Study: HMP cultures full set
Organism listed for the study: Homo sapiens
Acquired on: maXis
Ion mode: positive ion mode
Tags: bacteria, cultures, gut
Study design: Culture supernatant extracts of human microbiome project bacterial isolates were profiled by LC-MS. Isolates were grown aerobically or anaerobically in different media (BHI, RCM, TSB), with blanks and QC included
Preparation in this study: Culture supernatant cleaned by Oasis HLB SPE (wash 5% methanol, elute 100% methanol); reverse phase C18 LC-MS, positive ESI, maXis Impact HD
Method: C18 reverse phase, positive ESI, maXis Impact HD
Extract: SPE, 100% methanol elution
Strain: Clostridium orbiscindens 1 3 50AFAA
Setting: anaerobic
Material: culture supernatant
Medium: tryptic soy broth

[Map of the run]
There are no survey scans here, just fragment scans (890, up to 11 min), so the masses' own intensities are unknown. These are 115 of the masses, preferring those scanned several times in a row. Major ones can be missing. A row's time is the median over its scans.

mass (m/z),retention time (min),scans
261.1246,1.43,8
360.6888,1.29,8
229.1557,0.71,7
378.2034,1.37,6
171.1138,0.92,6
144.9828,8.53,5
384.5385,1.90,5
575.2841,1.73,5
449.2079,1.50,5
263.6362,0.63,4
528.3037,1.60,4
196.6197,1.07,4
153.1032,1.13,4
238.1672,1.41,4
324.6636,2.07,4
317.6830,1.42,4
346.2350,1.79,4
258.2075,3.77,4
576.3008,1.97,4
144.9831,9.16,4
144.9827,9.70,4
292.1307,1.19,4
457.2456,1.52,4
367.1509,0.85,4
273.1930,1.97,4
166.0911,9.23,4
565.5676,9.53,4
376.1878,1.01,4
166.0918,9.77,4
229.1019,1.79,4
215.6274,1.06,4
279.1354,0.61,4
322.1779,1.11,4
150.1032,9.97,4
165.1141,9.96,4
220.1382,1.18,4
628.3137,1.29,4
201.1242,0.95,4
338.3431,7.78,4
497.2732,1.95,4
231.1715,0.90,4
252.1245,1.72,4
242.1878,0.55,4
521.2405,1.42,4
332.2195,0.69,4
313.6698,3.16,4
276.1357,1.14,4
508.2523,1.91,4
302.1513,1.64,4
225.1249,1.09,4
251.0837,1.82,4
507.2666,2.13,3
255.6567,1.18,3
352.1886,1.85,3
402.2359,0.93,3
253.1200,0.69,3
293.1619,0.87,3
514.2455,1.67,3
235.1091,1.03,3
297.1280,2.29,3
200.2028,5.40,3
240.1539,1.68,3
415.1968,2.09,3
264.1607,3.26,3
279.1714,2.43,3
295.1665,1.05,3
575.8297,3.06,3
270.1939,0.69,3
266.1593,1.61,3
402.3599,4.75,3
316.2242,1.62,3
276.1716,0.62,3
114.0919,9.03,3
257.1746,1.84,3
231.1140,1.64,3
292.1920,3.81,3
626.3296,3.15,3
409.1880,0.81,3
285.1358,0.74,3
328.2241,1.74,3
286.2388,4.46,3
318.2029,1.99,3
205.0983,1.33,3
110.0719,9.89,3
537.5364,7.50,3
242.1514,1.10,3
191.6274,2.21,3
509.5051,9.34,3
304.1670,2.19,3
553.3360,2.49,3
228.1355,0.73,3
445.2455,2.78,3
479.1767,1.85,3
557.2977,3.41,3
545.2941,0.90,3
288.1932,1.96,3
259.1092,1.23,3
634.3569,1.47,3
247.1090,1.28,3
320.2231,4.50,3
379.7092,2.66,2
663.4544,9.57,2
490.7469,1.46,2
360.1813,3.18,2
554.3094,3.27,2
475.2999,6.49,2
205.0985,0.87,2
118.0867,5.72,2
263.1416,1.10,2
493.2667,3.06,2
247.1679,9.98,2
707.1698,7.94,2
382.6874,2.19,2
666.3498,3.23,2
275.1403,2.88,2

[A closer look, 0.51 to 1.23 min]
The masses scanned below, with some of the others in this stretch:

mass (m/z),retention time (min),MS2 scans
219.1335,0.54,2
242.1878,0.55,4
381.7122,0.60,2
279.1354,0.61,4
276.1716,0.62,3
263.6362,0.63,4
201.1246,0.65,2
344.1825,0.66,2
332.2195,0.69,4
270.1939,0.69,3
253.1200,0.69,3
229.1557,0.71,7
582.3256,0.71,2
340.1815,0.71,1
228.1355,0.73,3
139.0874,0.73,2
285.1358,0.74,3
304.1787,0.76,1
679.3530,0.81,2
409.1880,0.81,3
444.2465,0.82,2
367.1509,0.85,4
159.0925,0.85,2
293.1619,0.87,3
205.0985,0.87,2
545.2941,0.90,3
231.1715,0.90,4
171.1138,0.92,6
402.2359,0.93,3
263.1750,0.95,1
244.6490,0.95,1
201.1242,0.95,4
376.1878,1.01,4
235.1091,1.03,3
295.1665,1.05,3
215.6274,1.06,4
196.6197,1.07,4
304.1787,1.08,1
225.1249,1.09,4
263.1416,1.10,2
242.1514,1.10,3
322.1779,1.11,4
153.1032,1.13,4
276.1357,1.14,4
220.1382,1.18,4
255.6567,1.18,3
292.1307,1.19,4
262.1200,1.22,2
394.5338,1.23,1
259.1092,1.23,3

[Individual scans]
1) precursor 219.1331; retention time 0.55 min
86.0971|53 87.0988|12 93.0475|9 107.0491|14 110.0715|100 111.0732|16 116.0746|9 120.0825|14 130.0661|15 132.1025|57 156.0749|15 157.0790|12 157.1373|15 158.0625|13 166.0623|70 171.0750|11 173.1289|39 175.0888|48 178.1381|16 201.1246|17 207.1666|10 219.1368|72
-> Possibly a dimer of the ion at 110.0715. By mass alone: 110.0715 C5H8N3+, 86.0971 C5H12N+. Commonly read as 110.0715 (histidine immonium), 86.0971 (leucine or isoleucine immonium), though other structures fit. No formula scored well. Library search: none.

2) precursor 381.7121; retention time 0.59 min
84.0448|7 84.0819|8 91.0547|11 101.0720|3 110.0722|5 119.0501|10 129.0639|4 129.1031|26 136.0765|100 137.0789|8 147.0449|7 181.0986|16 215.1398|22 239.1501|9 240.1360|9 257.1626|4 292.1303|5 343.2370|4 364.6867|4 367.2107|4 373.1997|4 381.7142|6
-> By mass alone: 91.0547 C7H7+, 84.0819 C5H10N+, 84.0448 C4H6NO+. No formula scored well. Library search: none.

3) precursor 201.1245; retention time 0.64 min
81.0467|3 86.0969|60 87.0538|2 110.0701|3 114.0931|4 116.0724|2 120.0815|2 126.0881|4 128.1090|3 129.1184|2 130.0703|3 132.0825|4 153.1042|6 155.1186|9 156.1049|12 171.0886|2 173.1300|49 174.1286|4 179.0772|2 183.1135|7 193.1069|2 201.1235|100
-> Ion formula C9H17N2O3+; adduct and structure open. Estimated probability 0.99. Likely class: Carboxylic acids and derivatives.
Peak assignments: m/z 201.1235 C9H17N2O3+ precursor | m/z 183.1135 C9H15N2O2+ | m/z 173.1300 C8H17N2O2+ | m/z 155.1186 C8H15N2O+ | m/z 153.1042 C8H13N2O+ | m/z 114.0931 C6H12NO+ | m/z 86.0969 C5H12N+

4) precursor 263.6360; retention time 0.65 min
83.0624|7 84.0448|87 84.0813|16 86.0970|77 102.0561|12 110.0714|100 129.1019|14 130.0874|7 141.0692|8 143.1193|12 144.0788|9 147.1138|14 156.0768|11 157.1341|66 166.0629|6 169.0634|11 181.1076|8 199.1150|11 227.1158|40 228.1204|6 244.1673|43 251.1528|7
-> No formula scored well. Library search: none.

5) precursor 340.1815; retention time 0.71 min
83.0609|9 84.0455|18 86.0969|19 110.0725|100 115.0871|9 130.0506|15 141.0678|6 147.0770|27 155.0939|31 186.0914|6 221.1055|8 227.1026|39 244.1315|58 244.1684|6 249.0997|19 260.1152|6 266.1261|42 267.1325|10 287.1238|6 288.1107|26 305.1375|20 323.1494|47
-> By mass alone: 147.0770 C5H11N2O3+, 130.0506 C5H8NO3+, 115.0871 C5H11N2O+, 86.0969 C5H12N+, 84.0455 C4H6NO+, 83.0609 C4H7N2+. Commonly read as 86.0969 (leucine or isoleucine immonium), 84.0455 (glutamate or glutamine fragment), though other structures fit. No formula scored well. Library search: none.

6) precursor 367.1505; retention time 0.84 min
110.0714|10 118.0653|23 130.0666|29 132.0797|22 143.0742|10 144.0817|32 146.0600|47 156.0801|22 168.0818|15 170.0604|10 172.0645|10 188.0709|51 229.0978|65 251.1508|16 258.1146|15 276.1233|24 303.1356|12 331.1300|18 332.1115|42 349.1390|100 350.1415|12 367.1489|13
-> [M+H]+ of C17H22N2O7; probably 1-beta-D-Glucopyranosyl-L-tryptophan, NC(Cc1cn(C2OC(CO)C(O)C(O)C2O)c2ccccc12)C(=O)O or a near isomer. Estimated probability 0.83.
Peak assignments: m/z 367.1489 C17H23N2O7+ precursor | m/z 349.1390 C17H21N2O6+ | m/z 331.1300 C17H19N2O5+ | m/z 303.1356 C16H19N2O4+ | m/z 276.1233 C15H18NO4+ | m/z 258.1146 C15H16NO3+ | m/z 229.0978 C13H13N2O2+ | m/z 188.0709 C11H10NO2+ | m/z 172.0645 C10H8N2O+• | m/z 170.0604 C11H8NO+ | m/z 168.0818 C12H10N+ | m/z 146.0600 C9H8NO+ | m/z 144.0817 C10H10N+ | m/z 130.0666 C9H8N+ | m/z 118.0653 C8H8N+

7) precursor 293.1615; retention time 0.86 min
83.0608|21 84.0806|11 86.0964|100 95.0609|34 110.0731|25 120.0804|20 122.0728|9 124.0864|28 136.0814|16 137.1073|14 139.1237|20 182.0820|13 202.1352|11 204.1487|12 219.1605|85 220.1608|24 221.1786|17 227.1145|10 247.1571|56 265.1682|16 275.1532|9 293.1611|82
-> Ion C14H21N4O3+, likely [M+H]+ of C14H20N4O3; structure open. A better scan would help confirm this. Estimated probability 0.76.
Peak assignments: m/z 293.1611 C14H21N4O3+ precursor | m/z 275.1532 C14H19N4O2+ | m/z 265.1682 C13H21N4O2+ | m/z 247.1571 C13H19N4O+ | m/z 227.1145 C9H15N4O3+ | m/z 221.1786 C12H21N4+ | m/z 219.1605 C12H19N4+ | m/z 202.1352 C12H16N3+ | m/z 182.0820 C9H12NO3+ | m/z 139.1237 C8H15N2+ | m/z 137.1073 C8H13N2+ | m/z 122.0728 C6H8N3+ | m/z 95.0609 C5H7N2+ | m/z 86.0964 C5H12N+ | m/z 84.0806 C5H10N+ | m/z 83.0608 C4H7N2+

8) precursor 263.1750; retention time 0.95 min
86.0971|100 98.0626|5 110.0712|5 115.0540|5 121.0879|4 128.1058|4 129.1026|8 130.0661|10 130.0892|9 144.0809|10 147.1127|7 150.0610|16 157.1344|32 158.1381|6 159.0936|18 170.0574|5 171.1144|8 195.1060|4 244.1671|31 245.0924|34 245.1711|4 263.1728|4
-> By mass alone: 144.0809 C10H10N+, 130.0661 C9H8N+, 86.0971 C5H12N+. Commonly read as 86.0971 (leucine or isoleucine immonium), though other structures fit. No formula scored well. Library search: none.

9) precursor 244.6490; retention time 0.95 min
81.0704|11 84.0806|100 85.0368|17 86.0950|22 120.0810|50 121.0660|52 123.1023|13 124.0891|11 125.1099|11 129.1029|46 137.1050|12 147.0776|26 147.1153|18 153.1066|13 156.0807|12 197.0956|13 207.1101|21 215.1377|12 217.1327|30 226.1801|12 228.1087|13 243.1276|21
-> No formula scored well. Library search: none.

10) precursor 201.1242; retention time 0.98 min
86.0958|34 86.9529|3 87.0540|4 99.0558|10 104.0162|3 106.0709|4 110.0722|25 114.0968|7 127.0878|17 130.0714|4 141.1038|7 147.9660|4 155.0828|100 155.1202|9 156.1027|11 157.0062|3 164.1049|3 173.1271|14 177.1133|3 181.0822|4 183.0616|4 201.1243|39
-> Ion C9H17N2O3+, likely [M+H]+ of C9H16N2O3; structure open. A better scan would help confirm this. Estimated probability 0.76.
Peak assignments: m/z 201.1243 C9H17N2O3+ precursor | m/z 156.1027 C8H14NO2+ | m/z 155.0828 C7H11N2O2+ | m/z 141.1038 C7H13N2O+ | m/z 127.0878 C6H11N2O+ | m/z 99.0558 C4H7N2O+
Possible structures for C9H16N2O3 [M+H]+ (probability): CC(C)CC1N=C(O)C(CO)N=C1O: 12% | other: 88%

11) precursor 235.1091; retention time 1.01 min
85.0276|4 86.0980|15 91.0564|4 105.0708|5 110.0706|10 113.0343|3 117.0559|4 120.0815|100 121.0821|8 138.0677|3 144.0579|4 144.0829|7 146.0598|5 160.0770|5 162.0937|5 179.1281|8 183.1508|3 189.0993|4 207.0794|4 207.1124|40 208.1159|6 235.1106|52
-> Ion C12H15N2O3+, likely [M+H]+ of C12H14N2O3; structure open. A better scan would help confirm this. Estimated probability 0.83.
Peak assignments: m/z 235.1106 C12H15N2O3+ precursor | m/z 160.0770 C10H10NO+ | m/z 146.0598 C9H8NO+ | m/z 117.0559 C5H9O3+ | m/z 105.0708 C8H9+
Possible structures (probability): CYCLO(-PHE-SER), O=C1NC(Cc2ccccc2)C(=O)NC1CO as [M+H]+: 34% | Ser-phe, NC(CO)C(=O)NC(Cc1ccccc1)C(=O)O as [M+H-H2O]+: 4% | other: 62%

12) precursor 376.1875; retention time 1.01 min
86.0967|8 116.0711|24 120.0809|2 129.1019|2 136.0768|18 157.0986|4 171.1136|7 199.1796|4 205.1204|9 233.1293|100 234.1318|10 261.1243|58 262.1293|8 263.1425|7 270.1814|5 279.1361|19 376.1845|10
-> [M+H]+ of C19H25N3O5; probably Pro-Tyr-Pro, O=C(NC(Cc1ccc(O)cc1)C(=O)N1CCCC1C(=O)O)C1CCCN1 or a near isomer. Estimated probability 0.73.
Peak assignments: m/z 376.1845 C19H26N3O5+ precursor | m/z 279.1361 C14H19N2O4+ | m/z 261.1243 C14H17N2O3+ | m/z 233.1293 C13H17N2O2+ | m/z 205.1204 C8H17N2O4+ | m/z 171.1136 C8H15N2O2+ | m/z 157.0986 C7H13N2O2+ | m/z 136.0768 C8H10NO+ | m/z 116.0711 C5H10NO2+ | m/z 86.0967 C5H12N+

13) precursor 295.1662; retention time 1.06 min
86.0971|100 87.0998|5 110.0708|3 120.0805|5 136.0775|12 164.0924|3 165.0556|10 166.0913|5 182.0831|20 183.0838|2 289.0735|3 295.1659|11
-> [M+H]+ of C15H22N2O4; a weak lead is H-Leu-Tyr-OH, CC(C)CC(N)C(=O)NC(Cc1ccc(O)cc1)C(=O)O or something close to it. Estimated probability 0.67. Likely class: Carboxylic acids and derivatives.
Peak assignments: m/z 295.1659 C15H23N2O4+ precursor | m/z 182.0831 C9H12NO3+ | m/z 165.0556 C9H9O3+ | m/z 136.0775 C8H10NO+ | m/z 86.0971 C5H12N+

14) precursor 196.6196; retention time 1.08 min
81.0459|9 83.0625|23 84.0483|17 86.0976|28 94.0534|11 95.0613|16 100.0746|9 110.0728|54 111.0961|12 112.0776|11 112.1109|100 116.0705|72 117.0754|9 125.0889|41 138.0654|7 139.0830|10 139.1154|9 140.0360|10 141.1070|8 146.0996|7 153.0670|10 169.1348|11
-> No formula scored well. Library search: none.

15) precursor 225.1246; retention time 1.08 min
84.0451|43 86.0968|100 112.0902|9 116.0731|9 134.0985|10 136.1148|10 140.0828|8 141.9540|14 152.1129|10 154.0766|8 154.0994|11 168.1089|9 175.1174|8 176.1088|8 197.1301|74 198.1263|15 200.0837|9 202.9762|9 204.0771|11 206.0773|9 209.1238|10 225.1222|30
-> Ion C11H17N2O3+, likely [M+H]+ of C11H16N2O3; structure open. Estimated probability 0.75.
Peak assignments: m/z 225.1222 C11H17N2O3+ precursor | m/z 197.1301 C10H17N2O2+ | m/z 86.0968 C5H12N+ | m/z 84.0451 C4H6NO+
Possible structures for C11H18N2O4 [M+H-H2O]+ (probability): Pyroglutamylleucine, CC(C)CC(NC(=O)C1CCC(=O)N1)C(=O)O: 15% | PyroglutamylIsoleucine, CCC(C)C(NC(=O)C1CCC(=O)N1)C(=O)O: 4% | other: 81%

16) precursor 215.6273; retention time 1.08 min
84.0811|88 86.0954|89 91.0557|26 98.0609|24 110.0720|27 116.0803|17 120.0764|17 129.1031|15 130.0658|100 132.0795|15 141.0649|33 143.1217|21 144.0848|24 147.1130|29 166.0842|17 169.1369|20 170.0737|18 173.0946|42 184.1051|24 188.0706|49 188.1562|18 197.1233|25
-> No formula scored well. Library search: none.

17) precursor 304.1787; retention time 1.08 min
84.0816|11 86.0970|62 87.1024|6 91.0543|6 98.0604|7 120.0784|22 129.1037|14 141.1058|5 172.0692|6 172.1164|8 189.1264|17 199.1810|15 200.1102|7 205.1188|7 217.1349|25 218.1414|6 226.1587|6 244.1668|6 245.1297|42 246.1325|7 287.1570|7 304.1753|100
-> By mass alone: 129.1037 C6H13N2O+, 91.0543 C7H7+, 86.0970 C5H12N+, 84.0816 C5H10N+. Commonly read as 86.0970 (leucine or isoleucine immonium), 84.0816 (lysine or pipecolate immonium), though other structures fit. No formula scored well. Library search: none.

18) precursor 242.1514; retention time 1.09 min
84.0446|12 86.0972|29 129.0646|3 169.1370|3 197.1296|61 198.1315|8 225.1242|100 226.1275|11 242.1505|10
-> [M+H]+ of C11H19N3O3; a weak lead is CC(C)CC1NC(=O)C(CCC(N)=O)NC1=O or something close to it. Estimated probability 0.63.
Peak assignments: m/z 242.1505 C11H20N3O3+ precursor | m/z 225.1242 C11H17N2O3+ | m/z 197.1296 C10H17N2O2+ | m/z 86.0972 C5H12N+ | m/z 84.0446 C4H6NO+

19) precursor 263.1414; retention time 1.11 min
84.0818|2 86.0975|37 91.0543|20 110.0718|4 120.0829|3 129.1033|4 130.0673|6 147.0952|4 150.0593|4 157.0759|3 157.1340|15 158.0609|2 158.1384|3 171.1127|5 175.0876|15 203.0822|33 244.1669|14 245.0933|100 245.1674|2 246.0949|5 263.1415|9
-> Ion formula probably C14H19N2O3+. A better scan would help confirm this.

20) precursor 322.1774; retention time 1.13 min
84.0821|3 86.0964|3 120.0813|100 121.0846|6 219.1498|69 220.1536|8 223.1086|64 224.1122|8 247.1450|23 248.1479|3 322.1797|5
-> [M+H]+ of C16H23N3O4; probably Val-Phe-Gly, CC(C)C(N)C(=O)NC(Cc1ccccc1)C(=O)NCC(=O)O or a near isomer. Estimated probability 0.79.
Peak assignments: m/z 247.1450 C14H19N2O2+ | m/z 223.1086 C11H15N2O3+ | m/z 219.1498 C13H19N2O+

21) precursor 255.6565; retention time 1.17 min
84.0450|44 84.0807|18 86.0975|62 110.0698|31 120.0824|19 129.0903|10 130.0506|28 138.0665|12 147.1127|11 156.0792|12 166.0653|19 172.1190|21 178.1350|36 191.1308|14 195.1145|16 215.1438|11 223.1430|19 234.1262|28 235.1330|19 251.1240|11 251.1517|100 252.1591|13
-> No formula scored well. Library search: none.

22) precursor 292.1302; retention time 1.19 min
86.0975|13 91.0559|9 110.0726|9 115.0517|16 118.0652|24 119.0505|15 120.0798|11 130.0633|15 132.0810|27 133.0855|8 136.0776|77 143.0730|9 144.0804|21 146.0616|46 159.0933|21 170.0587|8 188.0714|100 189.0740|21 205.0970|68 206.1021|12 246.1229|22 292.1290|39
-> [M+H]+ of C14H17N3O4; probably NC(CO)C(=O)NC(Cc1c[nH]c2ccccc12)C(=O)O or a near isomer. Estimated probability 0.73.
Peak assignments: m/z 292.1290 C14H18N3O4+ precursor | m/z 205.0970 C11H13N2O2+ | m/z 188.0714 C11H10NO2+ | m/z 159.0933 C10H11N2+ | m/z 146.0616 C9H8NO+ | m/z 136.0776 C8H10NO+ | m/z 132.0810 C9H10N+ | m/z 119.0505 C8H7O+ | m/z 118.0652 C8H8N+ | m/z 115.0517 C4H7N2O2+ | m/z 110.0726 C5H8N3+ | m/z 91.0559 C7H7+ | m/z 86.0975 C5H12N+

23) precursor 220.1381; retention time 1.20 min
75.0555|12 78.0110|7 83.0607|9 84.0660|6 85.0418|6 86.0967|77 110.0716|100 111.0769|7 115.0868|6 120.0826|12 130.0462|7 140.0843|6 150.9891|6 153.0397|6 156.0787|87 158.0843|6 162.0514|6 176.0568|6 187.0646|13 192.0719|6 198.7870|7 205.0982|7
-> By mass alone: 86.0967 C5H12N+. Commonly read as 86.0967 (leucine or isoleucine immonium), though other structures fit. No formula scored well. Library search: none.

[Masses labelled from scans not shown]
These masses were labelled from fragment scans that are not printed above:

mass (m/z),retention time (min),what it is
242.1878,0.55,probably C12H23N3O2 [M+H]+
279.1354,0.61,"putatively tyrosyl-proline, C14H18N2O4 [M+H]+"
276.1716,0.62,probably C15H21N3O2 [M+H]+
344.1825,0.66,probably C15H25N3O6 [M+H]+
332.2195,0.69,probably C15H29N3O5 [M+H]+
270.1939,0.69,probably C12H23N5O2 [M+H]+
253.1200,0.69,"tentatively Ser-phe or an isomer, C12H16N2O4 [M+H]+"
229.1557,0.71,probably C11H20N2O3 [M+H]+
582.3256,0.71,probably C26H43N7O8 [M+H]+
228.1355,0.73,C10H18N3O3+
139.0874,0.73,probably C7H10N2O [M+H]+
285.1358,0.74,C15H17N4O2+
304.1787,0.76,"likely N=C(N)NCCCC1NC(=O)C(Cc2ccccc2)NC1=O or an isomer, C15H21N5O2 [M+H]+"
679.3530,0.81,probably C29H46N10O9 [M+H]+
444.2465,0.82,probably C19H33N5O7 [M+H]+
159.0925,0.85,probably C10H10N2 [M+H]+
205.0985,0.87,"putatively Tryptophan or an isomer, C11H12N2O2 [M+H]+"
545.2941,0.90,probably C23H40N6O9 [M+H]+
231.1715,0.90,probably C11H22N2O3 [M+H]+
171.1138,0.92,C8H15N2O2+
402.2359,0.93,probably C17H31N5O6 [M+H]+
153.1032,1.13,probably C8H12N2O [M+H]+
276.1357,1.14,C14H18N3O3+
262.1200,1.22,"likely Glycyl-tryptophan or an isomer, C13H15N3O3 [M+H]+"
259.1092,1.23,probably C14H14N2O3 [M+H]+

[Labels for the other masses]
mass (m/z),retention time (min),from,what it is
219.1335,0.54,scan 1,unknown
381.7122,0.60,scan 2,unknown
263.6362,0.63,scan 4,unknown
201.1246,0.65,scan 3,C9H17N2O3+
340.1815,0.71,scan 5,unknown
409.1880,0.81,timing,probably [2M+H]+ of the molecule that gives 205.0985 (putatively Tryptophan or an isomer)
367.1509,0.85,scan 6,"likely 1-beta-D-Glucopyranosyl-L-tryptophan or an isomer, C17H22N2O7 [M+H]+"
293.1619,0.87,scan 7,probably C14H20N4O3 [M+H]+
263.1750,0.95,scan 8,unknown
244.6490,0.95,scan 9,unknown
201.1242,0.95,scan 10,probably C9H16N2O3 [M+H]+
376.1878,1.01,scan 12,"likely Pro-Tyr-Pro or an isomer, C19H25N3O5 [M+H]+"
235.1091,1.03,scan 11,probably C12H14N2O3 [M+H]+
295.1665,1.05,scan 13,"tentatively H-Leu-Tyr-OH or an isomer, C15H22N2O4 [M+H]+"
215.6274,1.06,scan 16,unknown
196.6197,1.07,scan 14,unknown
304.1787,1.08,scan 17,unknown
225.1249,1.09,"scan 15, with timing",probably [M+H-NH3]+ of the molecule that gives 242.1514 (tentatively CC(C)CC1NC(=O)C(CCC(N)=O)NC1=O or an isomer)
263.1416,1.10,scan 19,tentatively C14H19N2O3+
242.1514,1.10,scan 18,"tentatively CC(C)CC1NC(=O)C(CCC(N)=O)NC1=O or an isomer, C11H19N3O3 [M+H]+"
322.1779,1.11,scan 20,"likely Val-Phe-Gly or an isomer, C16H23N3O4 [M+H]+"
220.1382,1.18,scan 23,unknown
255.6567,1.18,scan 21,unknown
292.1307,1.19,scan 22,"likely NC(CO)C(=O)NC(Cc1c[nH]c2ccccc12)C(=O)O or an isomer, C14H17N3O4 [M+H]+"
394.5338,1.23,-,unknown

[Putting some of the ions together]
- At 0.87 min, 2 masses probably come from one molecule, putatively Tryptophan or an isomer (C11H12N2O2): 205.0985 [M+H]+ and 409.1880 [2M+H]+.
- At 1.10 min, 2 masses probably come from one molecule, tentatively CC(C)CC1NC(=O)C(CCC(N)=O)NC1=O or an isomer (C11H19N3O3): 242.1514 [M+H]+ and 225.1249 [M+H-NH3]+.